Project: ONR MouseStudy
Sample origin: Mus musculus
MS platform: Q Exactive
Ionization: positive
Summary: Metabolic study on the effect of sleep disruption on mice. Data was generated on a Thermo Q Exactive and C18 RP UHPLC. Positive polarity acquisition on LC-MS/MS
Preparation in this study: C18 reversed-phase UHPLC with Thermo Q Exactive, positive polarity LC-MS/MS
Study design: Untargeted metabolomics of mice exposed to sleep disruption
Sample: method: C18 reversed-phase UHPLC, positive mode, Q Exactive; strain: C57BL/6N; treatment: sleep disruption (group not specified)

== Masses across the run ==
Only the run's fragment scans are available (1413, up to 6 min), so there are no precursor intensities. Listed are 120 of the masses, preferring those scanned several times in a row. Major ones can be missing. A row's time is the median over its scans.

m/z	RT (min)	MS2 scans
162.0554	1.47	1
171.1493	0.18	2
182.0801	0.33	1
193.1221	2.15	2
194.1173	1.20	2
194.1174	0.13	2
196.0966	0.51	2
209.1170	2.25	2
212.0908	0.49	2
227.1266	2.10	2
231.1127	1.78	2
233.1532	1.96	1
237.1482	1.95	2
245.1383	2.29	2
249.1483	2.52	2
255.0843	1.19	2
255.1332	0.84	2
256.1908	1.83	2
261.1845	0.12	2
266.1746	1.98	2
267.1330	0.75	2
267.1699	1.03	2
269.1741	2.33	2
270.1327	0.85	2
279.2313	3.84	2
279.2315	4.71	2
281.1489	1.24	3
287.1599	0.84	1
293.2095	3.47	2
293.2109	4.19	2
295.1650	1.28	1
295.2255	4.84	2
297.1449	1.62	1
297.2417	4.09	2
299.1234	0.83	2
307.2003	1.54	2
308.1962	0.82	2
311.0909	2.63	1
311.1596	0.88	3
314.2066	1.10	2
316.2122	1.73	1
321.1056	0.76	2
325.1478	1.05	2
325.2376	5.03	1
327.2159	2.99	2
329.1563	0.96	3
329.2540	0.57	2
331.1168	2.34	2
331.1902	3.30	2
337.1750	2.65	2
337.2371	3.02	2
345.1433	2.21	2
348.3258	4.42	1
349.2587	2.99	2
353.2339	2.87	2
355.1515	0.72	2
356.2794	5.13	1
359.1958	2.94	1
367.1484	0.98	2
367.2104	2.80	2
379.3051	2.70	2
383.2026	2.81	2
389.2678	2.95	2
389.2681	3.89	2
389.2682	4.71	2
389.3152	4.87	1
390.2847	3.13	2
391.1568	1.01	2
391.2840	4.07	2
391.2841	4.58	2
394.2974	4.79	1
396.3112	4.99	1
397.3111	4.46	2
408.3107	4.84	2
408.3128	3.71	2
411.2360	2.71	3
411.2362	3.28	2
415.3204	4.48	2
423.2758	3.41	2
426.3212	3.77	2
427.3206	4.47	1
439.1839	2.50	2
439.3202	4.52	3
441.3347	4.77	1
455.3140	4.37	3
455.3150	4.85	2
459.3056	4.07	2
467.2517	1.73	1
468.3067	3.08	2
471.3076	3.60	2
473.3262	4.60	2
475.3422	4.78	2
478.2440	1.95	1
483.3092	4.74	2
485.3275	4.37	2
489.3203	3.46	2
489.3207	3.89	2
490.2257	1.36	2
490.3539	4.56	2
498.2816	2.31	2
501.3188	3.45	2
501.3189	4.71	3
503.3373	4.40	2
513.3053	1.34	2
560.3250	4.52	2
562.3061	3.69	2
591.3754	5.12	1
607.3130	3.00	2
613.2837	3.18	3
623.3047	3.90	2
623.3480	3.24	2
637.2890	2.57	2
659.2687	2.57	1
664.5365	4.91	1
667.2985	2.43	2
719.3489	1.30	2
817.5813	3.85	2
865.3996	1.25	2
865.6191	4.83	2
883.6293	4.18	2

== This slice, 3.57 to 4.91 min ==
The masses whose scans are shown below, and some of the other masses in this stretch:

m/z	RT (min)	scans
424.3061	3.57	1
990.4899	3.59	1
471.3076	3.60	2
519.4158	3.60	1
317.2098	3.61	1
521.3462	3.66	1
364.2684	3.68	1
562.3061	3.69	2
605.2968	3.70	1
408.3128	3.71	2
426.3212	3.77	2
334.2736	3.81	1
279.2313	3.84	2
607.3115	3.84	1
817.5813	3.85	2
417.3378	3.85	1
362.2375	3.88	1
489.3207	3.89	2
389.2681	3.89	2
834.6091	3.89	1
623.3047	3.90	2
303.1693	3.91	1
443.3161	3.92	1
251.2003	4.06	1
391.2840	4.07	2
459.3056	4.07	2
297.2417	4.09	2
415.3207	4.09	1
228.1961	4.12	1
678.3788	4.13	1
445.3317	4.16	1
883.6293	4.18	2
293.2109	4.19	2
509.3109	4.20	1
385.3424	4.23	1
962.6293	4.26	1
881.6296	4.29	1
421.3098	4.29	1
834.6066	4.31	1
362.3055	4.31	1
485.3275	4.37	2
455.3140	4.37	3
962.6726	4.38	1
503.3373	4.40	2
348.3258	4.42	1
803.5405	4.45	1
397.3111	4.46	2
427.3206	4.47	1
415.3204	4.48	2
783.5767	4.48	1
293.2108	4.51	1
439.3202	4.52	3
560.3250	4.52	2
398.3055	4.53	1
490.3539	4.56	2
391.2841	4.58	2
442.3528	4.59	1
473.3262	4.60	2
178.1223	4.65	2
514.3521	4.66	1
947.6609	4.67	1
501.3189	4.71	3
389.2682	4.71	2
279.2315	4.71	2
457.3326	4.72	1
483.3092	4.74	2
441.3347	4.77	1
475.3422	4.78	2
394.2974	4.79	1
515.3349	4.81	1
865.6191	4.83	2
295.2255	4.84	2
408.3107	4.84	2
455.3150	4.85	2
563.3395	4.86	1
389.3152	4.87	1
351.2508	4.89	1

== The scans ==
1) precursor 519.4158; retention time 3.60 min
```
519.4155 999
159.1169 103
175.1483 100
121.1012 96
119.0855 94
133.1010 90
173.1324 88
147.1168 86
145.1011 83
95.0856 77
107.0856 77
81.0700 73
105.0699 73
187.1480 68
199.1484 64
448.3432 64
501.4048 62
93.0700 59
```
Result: Likely formula C31H54N2O4 ([M+H]+, ion C31H55N2O4+).

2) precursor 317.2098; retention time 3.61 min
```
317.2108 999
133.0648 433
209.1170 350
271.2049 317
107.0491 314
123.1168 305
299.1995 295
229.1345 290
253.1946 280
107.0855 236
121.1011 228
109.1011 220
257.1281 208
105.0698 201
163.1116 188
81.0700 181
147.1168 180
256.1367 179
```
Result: Ion formula C20H29O3+; adduct and structure open.

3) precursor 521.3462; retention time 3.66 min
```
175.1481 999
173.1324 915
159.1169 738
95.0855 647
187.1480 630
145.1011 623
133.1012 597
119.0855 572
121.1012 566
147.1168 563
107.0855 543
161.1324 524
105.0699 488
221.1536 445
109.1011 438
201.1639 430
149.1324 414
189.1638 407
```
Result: Likely formula C30H48O7 ([M+H]+, ion C30H49O7+).

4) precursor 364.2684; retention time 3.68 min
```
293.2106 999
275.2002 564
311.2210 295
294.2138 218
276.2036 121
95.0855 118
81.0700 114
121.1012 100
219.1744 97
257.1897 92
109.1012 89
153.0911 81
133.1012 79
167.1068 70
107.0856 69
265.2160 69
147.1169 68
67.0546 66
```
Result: Likely formula C18H34O6 ([M+NH4]+, ion C18H38NO6+). Class: Fatty Acyls.
Chance of each structure for C18H34O6 [M+NH4]+:
Phloionic acid, O=C(O)CCCCCCCC(O)C(O)CCCCCCCC(=O)O (46%)
not listed (54%)

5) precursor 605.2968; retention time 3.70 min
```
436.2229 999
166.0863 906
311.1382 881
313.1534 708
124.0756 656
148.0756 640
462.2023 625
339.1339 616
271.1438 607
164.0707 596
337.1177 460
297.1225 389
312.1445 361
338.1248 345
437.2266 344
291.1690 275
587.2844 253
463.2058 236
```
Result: Likely formula C33H40N4O7 ([M+H]+, ion C33H41N4O7+). Class: Tetrapyrroles and derivatives.

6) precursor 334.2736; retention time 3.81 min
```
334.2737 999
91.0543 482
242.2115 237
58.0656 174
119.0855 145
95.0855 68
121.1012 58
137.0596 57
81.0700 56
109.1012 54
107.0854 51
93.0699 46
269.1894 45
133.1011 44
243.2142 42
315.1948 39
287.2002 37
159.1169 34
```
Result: Likely formula C21H36NO2 ([M]+, ion C21H36NO2+).
Chance of each structure for C21H36NO2 [M]+:
C[N+](C)(CCCCCCCCCCCC(=O)O)Cc1ccccc1 (in silico) (22%)
not listed (78%)

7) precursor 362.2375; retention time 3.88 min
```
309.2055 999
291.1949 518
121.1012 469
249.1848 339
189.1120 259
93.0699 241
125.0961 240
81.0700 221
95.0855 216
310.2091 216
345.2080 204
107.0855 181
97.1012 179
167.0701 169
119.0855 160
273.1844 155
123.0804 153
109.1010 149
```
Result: Fragments with one fitting formula: 125.0961 C8H13O+, 107.0855 C8H11+, 95.0855 C7H11+, 93.0699 C7H9+, 81.0700 C6H9+. Ranked ion formulas (unconfirmed): C18H36NO4S+, score 0.24. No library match.

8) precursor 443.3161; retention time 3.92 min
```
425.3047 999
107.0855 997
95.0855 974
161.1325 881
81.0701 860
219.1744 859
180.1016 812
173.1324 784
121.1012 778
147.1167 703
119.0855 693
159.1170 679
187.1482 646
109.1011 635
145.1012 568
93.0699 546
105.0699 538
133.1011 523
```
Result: Level 3: related to the [M+H-H2O]+ ion of terpestacin, CC1=CCC2(C)C(=O)C(O)=C(C(C)CO)C2CC=C(C)C(O)CCC(C)=CCC1, with +C3H6O (+58.0419 Da). That gives C28H43O4+. The link is tentative.

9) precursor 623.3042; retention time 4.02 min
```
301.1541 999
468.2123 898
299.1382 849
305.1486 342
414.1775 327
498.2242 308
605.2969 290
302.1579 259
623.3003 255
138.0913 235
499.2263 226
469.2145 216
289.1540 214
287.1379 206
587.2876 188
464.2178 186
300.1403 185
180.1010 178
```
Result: Likely formula C33H42N4O8 ([M+H]+, ion C33H43N4O8+). Class: Tetrapyrroles and derivatives.

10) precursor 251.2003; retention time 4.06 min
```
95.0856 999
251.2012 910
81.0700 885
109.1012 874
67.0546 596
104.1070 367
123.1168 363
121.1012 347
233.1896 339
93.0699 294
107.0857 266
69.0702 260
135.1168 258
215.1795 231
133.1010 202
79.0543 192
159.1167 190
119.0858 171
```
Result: Ion formula C16H27O2+; adduct and structure open. Class: Fatty Acyls.

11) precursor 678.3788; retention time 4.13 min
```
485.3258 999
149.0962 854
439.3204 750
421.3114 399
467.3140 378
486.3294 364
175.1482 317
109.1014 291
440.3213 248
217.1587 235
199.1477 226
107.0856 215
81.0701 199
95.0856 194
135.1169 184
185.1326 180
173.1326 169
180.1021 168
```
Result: Fragments with one fitting formula: 149.0962 C10H13O+, 109.1014 C8H13+, 107.0856 C8H11+, 95.0856 C7H11+, 81.0701 C6H9+. Ranked ion formulas (unconfirmed): C43H52NO6+, score 0.27. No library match.

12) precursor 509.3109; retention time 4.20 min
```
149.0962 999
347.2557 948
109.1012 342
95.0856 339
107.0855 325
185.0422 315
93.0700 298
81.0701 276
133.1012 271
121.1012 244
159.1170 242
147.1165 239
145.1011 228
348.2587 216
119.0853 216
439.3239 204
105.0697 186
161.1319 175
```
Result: Likely formula C26H46O8 ([M+Na]+, ion C26H46NaO8+). This scan alone may not settle the call.

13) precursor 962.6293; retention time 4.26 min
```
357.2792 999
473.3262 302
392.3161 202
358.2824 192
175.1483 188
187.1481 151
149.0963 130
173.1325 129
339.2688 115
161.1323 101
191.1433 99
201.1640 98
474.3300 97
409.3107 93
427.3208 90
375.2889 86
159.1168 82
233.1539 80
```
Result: Fragments with one fitting formula: 173.1325 C13H17+, 161.1323 C12H17+, 159.1168 C12H15+, 149.0963 C10H13O+. Formula: undetermined. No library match.

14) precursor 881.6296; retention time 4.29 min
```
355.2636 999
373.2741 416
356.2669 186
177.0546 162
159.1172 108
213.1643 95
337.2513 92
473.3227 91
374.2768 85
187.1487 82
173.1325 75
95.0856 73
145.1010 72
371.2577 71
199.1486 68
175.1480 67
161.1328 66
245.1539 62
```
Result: Fragments with one fitting formula: 173.1325 C13H17+, 161.1328 C12H17+, 159.1172 C12H15+, 95.0856 C7H11+. Formula: undetermined. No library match.

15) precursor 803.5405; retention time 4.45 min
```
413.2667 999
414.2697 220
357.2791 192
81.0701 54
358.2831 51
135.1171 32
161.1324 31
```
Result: Ion formula probably C48H76NaO8+. This scan alone may not settle the call.

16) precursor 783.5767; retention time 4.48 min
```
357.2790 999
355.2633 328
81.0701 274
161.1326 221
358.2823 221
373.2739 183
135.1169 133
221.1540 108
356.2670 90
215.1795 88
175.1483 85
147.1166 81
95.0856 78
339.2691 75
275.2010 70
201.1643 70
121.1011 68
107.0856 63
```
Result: Ion formula probably C48H79O8+.
Chance of each structure for C48H78O8 [M+H]+:
CC(CCC(=O)O)C1CCC2C3C(O)CC4CC(OC(=O)CCC(C)C5CCC6C7C(O)CC8CC(O)CCC8(C)C7CC(O)C56C)CCC4(C)C3CCC12C (8%)
CC(CCC(=O)OC1CCC2(C)C(C1)CC(O)C1C2CC(O)C2(C)C(C(C)CCC(=O)O)CCC12)C1CCC2C3CCC4CC(O)CCC4(C)C3CC(O)C12C (3%)
not listed (89%)

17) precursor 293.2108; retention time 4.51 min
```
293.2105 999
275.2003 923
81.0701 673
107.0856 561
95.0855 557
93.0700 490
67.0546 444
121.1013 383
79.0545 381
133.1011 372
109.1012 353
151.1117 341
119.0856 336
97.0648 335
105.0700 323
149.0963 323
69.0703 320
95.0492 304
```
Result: Ion formula C18H29O3+; adduct and structure open. Class: Fatty Acyls.

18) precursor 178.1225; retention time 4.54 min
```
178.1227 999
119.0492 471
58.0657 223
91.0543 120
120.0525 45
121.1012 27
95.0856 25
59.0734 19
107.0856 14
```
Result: Ion formula C11H16NO+; adduct and structure open. Class: Benzene and substituted derivatives.
Chance of each structure for C11H16NO [M]+:
(3-formylphenyl)methyl-trimethylazanium, C[N+](C)(C)Cc1cccc(C=O)c1 (34%)
(2-formylphenyl)methyl-trimethylazanium, C[N+](C)(C)Cc1ccccc1C=O (27%)
trimethyl(phenacyl)azanium, C[N+](C)(C)CC(=O)c1ccccc1 (16%)
(4-formylphenyl)methyl-trimethylazanium, C[N+](C)(C)Cc1ccc(C=O)cc1 (4%)
not listed (19%)

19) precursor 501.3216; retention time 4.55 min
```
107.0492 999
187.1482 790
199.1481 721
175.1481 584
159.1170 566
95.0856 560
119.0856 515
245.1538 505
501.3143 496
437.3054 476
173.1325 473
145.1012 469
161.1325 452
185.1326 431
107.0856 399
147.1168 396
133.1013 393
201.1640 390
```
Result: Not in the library, but it fragments like ilexgeninA (CC1CCC2(C(=O)O)CCC3(C)C(=CCC4C5(C)CCC(O)C(C)(C(=O)O)C5CCC43C)C2C1(C)O) offset by -2.0157 = -H2. Formula C30H44O6, [M+H]+. Treat the relationship as a lead only.

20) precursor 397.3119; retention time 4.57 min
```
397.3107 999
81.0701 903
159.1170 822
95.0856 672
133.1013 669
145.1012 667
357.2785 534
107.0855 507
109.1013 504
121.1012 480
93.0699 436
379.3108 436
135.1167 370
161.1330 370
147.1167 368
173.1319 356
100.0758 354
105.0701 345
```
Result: Ion formula C27H41O2+; adduct and structure open. Class: Steroids and steroid derivatives.
Chance of each structure for C27H44O4 [M+H-2H2O]+:
3beta,7alpha-Dihydroxy-5-cholestenoate, CC(CCCC(C)C1CCC2C3C(O)C=C4CC(O)CCC4(C)C3CCC12C)C(=O)O (14%)
not listed (86%)

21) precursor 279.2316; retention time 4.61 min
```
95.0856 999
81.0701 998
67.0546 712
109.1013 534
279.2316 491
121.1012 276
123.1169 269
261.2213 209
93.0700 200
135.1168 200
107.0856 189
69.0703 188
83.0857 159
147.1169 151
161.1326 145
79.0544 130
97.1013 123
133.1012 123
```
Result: Ion formula C18H31O2+; adduct and structure open. Class: Fatty Acyls.

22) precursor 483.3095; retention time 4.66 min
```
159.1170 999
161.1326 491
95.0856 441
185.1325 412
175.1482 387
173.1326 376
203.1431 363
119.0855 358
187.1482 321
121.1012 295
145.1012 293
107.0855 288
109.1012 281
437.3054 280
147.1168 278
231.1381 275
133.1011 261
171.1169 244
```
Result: Appears at about the same time as scan 19, and together they fit one molecule, C30H44O6, as [M+H]+ there and [M+H-H2O]+ here. So this ion is probably C30H43O5+.

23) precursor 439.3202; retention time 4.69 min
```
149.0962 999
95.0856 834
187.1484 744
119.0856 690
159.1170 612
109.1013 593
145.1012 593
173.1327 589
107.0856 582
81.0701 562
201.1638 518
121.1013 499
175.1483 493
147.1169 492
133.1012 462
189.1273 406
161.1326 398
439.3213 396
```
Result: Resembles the [M+H]+ spectrum of a known compound (CC(=CCCC(C)C1CCC2(C)C3=CCC4C(C)(C)C(=O)CCC4(C)C3CCC12C)C(=O)O, m/z 455.3520); the precursor differs by -CH4. That gives C29H42O3 ([M+H]+). The link is tentative.

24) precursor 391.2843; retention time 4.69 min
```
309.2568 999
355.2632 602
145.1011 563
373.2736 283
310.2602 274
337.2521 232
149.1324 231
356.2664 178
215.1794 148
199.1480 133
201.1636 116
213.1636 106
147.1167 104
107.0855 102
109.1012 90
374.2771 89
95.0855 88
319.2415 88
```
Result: [M+H]+, C24H38O4, CC(CCC(=O)O)C1CCC2C3CCC4CC(O)CCC4(C)C3CC(=O)C12C, 12-Ketolithocholic acid [level 2]. (Steroids and steroid derivatives)

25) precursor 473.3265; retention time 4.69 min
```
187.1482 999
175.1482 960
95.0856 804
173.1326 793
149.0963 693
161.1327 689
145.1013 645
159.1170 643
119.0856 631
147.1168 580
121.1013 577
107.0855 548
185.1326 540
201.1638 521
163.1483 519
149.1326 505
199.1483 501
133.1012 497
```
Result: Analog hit: a known compound | C=C(C)C1CCC2(C(=O)O)CCC3(C)C(CCC4C5(C)CCC(=O)C(C)(C)C5C(O)CC43C)C12 | [M+H]+ | delta +1.9793 | +O -CH2. So [M+H]+ of C29H44O5. The scaffold is a hypothesis.

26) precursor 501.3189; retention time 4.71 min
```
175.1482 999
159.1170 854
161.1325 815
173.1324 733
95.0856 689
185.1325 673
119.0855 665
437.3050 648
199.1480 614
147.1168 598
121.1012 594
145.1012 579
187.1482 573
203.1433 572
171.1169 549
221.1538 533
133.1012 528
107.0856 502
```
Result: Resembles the [M+H]+ spectrum of ilexgeninA (CC1CCC2(C(=O)O)CCC3(C)C(=CCC4C5(C)CCC(O)C(C)(C(=O)O)C5CCC43C)C2C1(C)O, m/z 503.3367); the precursor differs by -H2. Formula C30H44O6, [M+H]+. The scaffold is a hypothesis.

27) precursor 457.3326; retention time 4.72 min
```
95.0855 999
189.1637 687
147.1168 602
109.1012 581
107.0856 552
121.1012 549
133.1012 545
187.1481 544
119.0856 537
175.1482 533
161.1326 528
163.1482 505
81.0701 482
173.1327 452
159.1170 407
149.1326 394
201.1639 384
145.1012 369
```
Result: Ion formula C29H45O4+; adduct and structure open.

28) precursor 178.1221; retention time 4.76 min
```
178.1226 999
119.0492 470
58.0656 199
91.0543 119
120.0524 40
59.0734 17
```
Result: Ion formula C11H16NO+; adduct and structure open. Class: Benzene and substituted derivatives.
Chance of each structure for C11H16NO [M]+:
(3-formylphenyl)methyl-trimethylazanium, C[N+](C)(C)Cc1cccc(C=O)c1 (34%)
(2-formylphenyl)methyl-trimethylazanium, C[N+](C)(C)Cc1ccccc1C=O (27%)
trimethyl(phenacyl)azanium, C[N+](C)(C)CC(=O)c1ccccc1 (16%)
(4-formylphenyl)methyl-trimethylazanium, C[N+](C)(C)Cc1ccc(C=O)cc1 (4%)
not listed (19%)

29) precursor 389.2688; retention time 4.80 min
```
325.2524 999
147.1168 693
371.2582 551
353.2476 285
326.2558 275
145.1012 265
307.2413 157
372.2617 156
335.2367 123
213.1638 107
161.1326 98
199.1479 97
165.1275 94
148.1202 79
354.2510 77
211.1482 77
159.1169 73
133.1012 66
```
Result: Ion formula C24H37O4+; adduct and structure open. Class: Steroids and steroid derivatives.

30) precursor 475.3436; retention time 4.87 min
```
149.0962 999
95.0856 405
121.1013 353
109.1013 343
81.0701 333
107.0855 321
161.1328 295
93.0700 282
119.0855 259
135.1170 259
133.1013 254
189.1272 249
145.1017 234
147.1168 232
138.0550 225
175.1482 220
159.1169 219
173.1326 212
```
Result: Level 3: related to the [M+H]+ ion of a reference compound, CC(C(O)C=CC(C)(C)O)C1CCC2(C)C3C(=O)C=C4C(CCC(O)C4(C)C)C3(C)CCC12C, with +O -CH2 (+1.9793 Da). That gives C29H46O5 ([M+H]+). The scaffold is a hypothesis.

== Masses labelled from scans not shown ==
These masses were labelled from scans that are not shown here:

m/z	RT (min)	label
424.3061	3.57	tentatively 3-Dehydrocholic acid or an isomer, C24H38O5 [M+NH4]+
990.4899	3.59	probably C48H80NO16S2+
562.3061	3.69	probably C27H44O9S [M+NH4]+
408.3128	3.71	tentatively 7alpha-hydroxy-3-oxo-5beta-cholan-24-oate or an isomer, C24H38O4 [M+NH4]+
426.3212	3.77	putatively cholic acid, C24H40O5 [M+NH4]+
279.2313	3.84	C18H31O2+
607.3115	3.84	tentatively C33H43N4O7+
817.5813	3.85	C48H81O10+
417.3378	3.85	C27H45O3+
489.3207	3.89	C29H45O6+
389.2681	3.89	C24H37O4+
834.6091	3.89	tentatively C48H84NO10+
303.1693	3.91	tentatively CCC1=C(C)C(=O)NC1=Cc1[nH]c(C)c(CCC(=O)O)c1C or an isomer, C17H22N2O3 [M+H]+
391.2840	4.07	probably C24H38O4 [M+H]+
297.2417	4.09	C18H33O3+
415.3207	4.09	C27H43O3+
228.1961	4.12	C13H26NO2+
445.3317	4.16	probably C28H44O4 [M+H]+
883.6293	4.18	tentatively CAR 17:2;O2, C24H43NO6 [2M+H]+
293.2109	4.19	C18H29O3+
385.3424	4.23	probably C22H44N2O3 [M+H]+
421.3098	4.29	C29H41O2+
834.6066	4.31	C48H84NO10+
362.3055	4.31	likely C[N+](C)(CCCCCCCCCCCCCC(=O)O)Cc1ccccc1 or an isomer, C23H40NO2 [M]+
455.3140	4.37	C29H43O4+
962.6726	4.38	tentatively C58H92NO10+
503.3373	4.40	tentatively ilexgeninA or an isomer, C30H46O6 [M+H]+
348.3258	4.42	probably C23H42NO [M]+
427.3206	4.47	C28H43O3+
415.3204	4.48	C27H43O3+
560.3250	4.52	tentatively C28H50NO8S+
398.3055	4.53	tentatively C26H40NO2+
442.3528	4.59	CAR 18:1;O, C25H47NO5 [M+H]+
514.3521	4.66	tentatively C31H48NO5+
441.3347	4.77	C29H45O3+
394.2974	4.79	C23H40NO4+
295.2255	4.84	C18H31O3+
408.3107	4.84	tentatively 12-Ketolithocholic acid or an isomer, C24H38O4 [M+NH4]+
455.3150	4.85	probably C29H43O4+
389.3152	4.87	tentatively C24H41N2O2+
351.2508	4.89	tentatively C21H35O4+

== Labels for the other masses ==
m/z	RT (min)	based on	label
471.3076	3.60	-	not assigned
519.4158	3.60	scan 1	probably C31H54N2O4 [M+H]+
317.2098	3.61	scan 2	C20H29O3+
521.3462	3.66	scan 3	probably C30H48O7 [M+H]+
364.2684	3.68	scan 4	probably C18H34O6 [M+NH4]+
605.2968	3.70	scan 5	probably C33H40N4O7 [M+H]+
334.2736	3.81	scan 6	probably C21H36NO2 [M]+
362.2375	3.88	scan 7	not assigned
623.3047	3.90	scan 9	probably C33H42N4O8 [M+H]+
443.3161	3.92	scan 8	C28H43O4+
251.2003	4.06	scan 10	C16H27O2+
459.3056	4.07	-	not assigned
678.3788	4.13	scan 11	not assigned
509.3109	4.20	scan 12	probably C26H46O8 [M+Na]+
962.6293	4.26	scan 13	not assigned
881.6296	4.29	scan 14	not assigned
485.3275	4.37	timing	probably [M+H-H2O]+ of the molecule that gives 503.3373 (tentatively ilexgeninA or an isomer)
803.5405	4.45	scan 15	tentatively C48H76NaO8+
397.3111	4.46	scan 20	C27H41O2+
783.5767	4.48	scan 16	tentatively C48H79O8+
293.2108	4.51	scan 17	C18H29O3+
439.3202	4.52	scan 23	probably C29H42O3 [M+H]+
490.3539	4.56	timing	probably [M+NH4]+ of the molecule that gives 473.3262 (C29H44O5)
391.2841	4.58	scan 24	putatively 12-Ketolithocholic acid, C24H38O4 [M+H]+
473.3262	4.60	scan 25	probably C29H44O5 [M+H]+
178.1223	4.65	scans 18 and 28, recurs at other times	C11H16NO+ (perhaps background, or a peak's tail)
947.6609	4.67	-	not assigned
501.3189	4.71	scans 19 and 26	probably C30H44O6 [M+H]+
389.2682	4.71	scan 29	C24H37O4+
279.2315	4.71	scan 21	C18H31O2+
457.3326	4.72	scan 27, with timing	probably [M+H-H2O]+ of the molecule that gives 475.3422 (C29H46O5)
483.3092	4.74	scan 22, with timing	probably [M+H-H2O]+ of the molecule that gives 501.3189 (C30H44O6)
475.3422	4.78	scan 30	probably C29H46O5 [M+H]+
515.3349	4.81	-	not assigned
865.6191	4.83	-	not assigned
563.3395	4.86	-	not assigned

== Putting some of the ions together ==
- At 4.40 min, 2 masses probably come from one molecule, tentatively ilexgeninA or an isomer (C30H46O6): 503.3373 [M+H]+ and 485.3275 [M+H-H2O]+.
- At 4.60 min, 2 masses probably come from one molecule, C29H44O5: 473.3262 [M+H]+ and 490.3539 [M+NH4]+.
- At 4.71 min, 2 masses probably come from one molecule, C30H44O6: 501.3189 [M+H]+ and 483.3092 [M+H-H2O]+.
- At 4.78 min, 2 masses probably come from one molecule, C29H46O5: 475.3422 [M+H]+ and 457.3326 [M+H-H2O]+.